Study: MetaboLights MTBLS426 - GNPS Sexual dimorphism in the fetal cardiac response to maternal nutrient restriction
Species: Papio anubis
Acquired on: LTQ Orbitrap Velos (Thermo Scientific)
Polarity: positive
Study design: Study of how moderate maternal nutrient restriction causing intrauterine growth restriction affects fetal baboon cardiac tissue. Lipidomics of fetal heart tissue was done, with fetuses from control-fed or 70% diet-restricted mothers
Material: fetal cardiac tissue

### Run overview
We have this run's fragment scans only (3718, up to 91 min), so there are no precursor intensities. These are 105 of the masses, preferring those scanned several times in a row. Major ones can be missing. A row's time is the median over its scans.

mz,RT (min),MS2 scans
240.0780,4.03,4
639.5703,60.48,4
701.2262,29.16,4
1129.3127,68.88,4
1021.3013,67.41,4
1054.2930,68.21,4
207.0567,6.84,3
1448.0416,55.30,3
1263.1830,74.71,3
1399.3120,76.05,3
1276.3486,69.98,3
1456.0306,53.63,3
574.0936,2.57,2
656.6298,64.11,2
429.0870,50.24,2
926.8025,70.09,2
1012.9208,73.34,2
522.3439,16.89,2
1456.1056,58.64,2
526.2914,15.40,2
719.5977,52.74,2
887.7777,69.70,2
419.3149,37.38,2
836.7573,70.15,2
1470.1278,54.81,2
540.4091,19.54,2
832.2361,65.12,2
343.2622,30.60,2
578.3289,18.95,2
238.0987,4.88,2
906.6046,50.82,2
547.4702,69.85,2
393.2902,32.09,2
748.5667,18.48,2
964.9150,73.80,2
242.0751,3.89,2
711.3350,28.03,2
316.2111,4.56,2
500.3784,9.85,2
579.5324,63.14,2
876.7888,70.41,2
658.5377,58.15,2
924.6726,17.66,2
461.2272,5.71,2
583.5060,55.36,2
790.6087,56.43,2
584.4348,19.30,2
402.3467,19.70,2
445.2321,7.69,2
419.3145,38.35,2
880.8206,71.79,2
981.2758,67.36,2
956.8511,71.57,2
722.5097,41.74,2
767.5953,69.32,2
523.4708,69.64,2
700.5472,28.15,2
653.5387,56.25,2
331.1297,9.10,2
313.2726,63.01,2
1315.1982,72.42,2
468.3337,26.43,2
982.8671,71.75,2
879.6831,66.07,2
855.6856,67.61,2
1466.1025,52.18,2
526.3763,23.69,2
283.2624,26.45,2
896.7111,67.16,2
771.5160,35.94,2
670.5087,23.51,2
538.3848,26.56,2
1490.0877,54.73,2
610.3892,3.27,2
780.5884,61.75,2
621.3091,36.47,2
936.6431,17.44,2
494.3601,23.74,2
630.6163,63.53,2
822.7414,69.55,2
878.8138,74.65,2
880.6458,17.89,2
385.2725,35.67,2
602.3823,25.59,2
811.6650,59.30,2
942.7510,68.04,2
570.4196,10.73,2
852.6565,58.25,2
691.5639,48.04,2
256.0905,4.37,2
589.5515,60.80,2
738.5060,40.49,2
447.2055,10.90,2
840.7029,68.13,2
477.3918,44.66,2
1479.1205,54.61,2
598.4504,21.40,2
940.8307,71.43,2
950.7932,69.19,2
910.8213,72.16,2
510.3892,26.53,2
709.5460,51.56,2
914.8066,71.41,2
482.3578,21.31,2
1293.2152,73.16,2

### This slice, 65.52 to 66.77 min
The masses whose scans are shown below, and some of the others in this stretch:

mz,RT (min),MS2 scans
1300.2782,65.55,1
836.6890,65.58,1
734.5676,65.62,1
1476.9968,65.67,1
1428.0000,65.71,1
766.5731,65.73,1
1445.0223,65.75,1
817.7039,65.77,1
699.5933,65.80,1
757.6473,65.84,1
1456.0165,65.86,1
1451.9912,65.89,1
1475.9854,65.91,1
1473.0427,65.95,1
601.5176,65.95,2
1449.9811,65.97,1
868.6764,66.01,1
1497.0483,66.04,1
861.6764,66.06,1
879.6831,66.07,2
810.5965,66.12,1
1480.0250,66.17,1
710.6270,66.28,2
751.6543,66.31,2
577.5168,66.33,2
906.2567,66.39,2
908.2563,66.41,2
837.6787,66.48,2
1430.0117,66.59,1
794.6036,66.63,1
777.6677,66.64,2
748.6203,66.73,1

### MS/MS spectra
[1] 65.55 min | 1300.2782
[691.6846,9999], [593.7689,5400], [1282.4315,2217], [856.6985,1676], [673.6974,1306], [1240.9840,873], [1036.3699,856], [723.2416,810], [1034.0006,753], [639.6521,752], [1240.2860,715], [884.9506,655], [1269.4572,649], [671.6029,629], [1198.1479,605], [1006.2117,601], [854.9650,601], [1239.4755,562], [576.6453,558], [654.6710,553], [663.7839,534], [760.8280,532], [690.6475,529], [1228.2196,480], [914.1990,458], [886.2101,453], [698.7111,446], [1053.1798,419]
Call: Tentative composition C84H167N2O6+. Another ion of the same compound would help confirm this. Some main peaks are unassigned, so the spectrum may be mixed.

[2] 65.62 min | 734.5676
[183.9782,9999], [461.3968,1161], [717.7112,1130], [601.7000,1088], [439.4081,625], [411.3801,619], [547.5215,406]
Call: Tentatively the lipid PC 32:0 (C40H80NO8P, [M+H]+). Confidence 0.55.
Annotated peaks:
- 547.5215 C33H72O3P+ (loss of C7H9NO5)

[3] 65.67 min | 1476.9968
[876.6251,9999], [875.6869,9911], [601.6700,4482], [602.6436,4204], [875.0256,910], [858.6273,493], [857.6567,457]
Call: Tentative composition C81H146NaO17P2+. The selected precursor is its M+1 isotope peak.

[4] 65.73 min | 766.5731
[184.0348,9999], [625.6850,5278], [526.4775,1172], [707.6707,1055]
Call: Tentative composition C44H81NO7P+. A better scan would help confirm this.

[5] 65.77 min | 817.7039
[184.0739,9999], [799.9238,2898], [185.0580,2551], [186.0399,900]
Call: Tentatively the lipid SM 42:1;O2 (C47H95N2O6P, [M+H]+). The selected precursor is its M+2 isotope peak. Confidence 0.60.

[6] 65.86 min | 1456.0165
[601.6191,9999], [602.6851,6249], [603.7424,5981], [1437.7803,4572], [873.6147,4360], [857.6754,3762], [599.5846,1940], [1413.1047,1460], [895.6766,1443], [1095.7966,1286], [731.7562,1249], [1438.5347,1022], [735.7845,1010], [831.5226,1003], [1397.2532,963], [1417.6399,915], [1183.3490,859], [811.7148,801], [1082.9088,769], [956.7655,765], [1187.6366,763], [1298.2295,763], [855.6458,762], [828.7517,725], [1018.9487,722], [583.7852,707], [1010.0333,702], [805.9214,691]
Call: Tentative composition C81H149O17P2+. Another ion of the same compound would help confirm this. Some main peaks are unassigned, so the spectrum may be mixed.

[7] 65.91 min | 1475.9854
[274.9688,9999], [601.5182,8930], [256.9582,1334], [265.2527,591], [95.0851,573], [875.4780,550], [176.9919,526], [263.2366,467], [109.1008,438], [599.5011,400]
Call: Tentative composition C81H146NaO17P2+. Confidence 0.71.
Annotated peaks:
- 274.9688 C3H10NaO9P2+
- 265.2527 C18H33O+
- 263.2366 C18H31O+
- 256.9582 C3H8NaO8P2+
- 176.9919 C3H7NaO5P+
- 109.1008 C8H13+
- 95.0851 C7H11+

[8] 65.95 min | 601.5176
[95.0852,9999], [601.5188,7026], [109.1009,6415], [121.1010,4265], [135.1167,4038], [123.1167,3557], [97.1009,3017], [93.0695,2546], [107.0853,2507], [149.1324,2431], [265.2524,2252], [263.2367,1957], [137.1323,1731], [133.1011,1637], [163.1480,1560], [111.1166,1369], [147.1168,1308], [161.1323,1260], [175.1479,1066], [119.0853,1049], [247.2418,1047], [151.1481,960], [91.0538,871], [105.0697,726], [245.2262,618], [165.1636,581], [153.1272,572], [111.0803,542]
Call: Ion C39H69O4+, likely [M+H-H2O]+ of C39H70O5; structure open. Confidence 0.84.
Annotated peaks:
- 601.5188 precursor
- 265.2524 C18H33O+
- 263.2367 C18H31O+
- 247.2418 C18H31+
- 245.2262 C18H29+
- 175.1479 C13H19+
- 165.1636 C12H21+
- 163.1480 C12H19+
- 161.1323 C12H17+
- 153.1272 C10H17O+
- 151.1481 C11H19+
- 149.1324 C11H17+
- 147.1168 C11H15+
- 137.1323 C10H17+
- 135.1167 C10H15+
- 133.1011 C10H13+
- 123.1167 C9H15+
- 121.1010 C9H13+
- 119.0853 C9H11+
- 111.1166 C8H15+
- 111.0803 C7H11O+
- 109.1009 C8H13+
- 107.0853 C8H11+
- 105.0697 C8H9+
- 97.1009 C7H13+
- 95.0852 C7H11+
- 93.0695 C7H9+
- 91.0538 C7H7+

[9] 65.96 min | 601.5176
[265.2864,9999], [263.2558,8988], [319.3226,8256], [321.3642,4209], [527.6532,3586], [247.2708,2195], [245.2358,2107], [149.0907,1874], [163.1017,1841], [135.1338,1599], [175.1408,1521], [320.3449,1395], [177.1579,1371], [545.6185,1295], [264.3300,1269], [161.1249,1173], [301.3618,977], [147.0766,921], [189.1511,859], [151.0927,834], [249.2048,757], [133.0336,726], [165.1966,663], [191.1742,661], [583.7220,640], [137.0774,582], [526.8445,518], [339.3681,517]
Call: Tentative composition C39H69O4+. A better scan would help confirm this. Some main peaks are unassigned, so the spectrum may be mixed.

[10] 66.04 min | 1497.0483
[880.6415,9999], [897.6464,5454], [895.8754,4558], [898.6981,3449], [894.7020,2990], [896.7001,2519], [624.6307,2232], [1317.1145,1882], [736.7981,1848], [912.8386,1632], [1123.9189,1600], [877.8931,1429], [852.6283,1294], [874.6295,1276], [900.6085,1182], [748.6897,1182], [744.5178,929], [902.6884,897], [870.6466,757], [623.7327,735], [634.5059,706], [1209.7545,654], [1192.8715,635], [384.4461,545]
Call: Tentative composition C83H152NO17P2+. Some main peaks are unassigned, so the spectrum may be mixed.

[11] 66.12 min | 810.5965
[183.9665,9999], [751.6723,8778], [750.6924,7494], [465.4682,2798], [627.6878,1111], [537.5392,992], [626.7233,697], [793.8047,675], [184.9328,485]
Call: Tentative composition C46H85NO8P+. Some main peaks are unassigned, so the spectrum may be mixed.

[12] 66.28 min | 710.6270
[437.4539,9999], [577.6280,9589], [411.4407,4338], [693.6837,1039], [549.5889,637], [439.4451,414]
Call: Composition C43H84NO6+; not identified further. Confidence 0.98. Likely class: Glycerolipids. A better scan would help confirm this.
Annotated peaks:
- 577.6280 C40H81O+ (loss of C3H3NO5)

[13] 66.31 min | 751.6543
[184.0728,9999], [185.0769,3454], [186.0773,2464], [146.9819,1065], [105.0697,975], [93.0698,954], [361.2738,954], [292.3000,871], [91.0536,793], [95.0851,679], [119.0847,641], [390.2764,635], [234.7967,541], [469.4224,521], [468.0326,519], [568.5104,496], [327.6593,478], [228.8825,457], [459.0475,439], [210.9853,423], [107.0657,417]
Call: Small ions: 119.0847 C9H11+, 105.0697 C8H9+, 95.0851 C7H11+, 93.0698 C7H9+, 91.0536 C7H7+. Formula: undetermined. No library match.

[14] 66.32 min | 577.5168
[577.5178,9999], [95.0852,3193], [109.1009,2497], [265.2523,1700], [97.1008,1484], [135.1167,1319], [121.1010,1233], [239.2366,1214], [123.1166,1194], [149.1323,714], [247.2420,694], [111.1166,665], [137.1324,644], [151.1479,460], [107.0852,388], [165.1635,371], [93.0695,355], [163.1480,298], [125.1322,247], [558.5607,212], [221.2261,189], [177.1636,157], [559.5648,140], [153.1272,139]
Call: Composition C37H69O4+; not identified further. Confidence 1.00.
Annotated peaks:
- 577.5178 precursor
- 265.2523 C18H33O+
- 247.2420 C18H31+
- 239.2366 C16H31O+
- 221.2261 C16H29+
- 177.1636 C13H21+
- 165.1635 C12H21+
- 163.1480 C12H19+
- 153.1272 C10H17O+
- 151.1479 C11H19+
- 149.1323 C11H17+
- 137.1324 C10H17+
- 135.1167 C10H15+
- 125.1322 C9H17+
- 123.1166 C9H15+
- 121.1010 C9H13+
- 111.1166 C8H15+
- 109.1009 C8H13+
- 107.0852 C8H11+
- 97.1008 C7H13+
- 95.0852 C7H11+
- 93.0695 C7H9+

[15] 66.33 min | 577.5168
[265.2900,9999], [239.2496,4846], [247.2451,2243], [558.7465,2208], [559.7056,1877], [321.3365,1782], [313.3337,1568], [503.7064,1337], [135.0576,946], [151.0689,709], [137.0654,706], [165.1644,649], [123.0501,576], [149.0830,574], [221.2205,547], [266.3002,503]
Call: Tentative composition C37H69O4+.

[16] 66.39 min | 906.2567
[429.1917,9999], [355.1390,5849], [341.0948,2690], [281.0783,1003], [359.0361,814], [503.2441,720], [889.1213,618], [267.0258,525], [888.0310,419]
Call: Reads as siloxane background ion. A better scan would help confirm this. Confidence 0.93.

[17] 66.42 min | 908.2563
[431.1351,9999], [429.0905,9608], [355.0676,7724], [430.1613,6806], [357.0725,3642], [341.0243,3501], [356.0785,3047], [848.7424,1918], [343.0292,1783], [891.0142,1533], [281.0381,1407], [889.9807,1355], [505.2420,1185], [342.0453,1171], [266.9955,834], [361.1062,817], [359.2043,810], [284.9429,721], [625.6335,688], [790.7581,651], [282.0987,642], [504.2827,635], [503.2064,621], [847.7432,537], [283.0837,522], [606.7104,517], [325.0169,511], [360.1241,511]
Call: Reads as siloxane background ion. A better scan would help confirm this. Confidence 0.93.

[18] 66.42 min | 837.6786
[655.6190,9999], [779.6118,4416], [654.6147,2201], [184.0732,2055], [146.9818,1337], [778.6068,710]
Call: Composition C47H95N2NaO6P+; not identified further. Confidence 0.96.
Annotated peaks:
- 778.6068 C44H86NNaO6P+ (loss of C3H9N)
- 146.9818 C2H5NaO4P+

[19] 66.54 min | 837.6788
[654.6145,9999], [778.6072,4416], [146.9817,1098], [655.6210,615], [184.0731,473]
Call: Likely the lipid SM 42:1;O2 (C47H95N2O6P, [M+Na]+). Confidence 0.81.
Annotated peaks:
- 778.6072 C44H86NNaO6P+ (loss of C3H9N)
- 146.9817 C2H5NaO4P+

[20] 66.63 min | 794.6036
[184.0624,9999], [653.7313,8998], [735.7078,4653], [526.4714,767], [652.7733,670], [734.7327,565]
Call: Tentative composition C46H85NO7P+. Some main peaks are unassigned, so the spectrum may be mixed.

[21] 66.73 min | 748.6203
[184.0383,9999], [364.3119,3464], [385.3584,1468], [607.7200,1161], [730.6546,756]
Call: Formula candidates: C42H87NO7P+, score 0.63. The first would be C42H86NO7P as [M+H]+. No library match.

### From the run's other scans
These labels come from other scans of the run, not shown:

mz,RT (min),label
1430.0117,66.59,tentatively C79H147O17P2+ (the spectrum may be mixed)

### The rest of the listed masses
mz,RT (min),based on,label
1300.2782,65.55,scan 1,tentatively C84H167N2O6+ (the spectrum may be mixed)
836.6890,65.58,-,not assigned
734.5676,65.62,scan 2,"tentatively PC 32:0, C40H80NO8P [M+H]+"
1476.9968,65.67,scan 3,perhaps an isotope peak of C81H146NaO17P2+
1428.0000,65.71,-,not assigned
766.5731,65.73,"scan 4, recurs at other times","tentatively C44H81NO7P+ (perhaps background, or a peak's tail)"
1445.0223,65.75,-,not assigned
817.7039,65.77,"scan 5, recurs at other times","perhaps an isotope peak of C47H96N2O6P+ (perhaps background, or a peak's tail)"
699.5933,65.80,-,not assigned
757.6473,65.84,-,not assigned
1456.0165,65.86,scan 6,tentatively C81H149O17P2+ (the spectrum may be mixed)
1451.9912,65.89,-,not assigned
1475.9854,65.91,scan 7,tentatively C81H146NaO17P2+
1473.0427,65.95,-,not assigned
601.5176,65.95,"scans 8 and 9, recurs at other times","probably C39H70O5 [M+H-H2O]+ (perhaps background, or a peak's tail)"
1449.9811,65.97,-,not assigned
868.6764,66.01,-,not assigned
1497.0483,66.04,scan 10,tentatively C83H152NO17P2+ (the spectrum may be mixed)
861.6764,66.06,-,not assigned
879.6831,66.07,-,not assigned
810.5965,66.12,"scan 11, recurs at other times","tentatively C46H85NO8P+ (the spectrum may be mixed) (perhaps background, or a peak's tail)"
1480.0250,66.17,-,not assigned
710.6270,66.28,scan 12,probably C43H84NO6+
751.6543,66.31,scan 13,not assigned
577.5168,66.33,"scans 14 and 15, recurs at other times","C37H69O4+ (perhaps background, or a peak's tail)"
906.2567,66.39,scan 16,probably a siloxane background ion
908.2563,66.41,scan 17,probably a siloxane background ion
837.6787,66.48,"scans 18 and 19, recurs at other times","likely SM 42:1;O2, C47H95N2O6P [M+Na]+ (perhaps background, or a peak's tail)"
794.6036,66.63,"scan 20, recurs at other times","tentatively C46H85NO7P+ (the spectrum may be mixed) (perhaps background, or a peak's tail)"
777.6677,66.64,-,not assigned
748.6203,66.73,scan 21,not assigned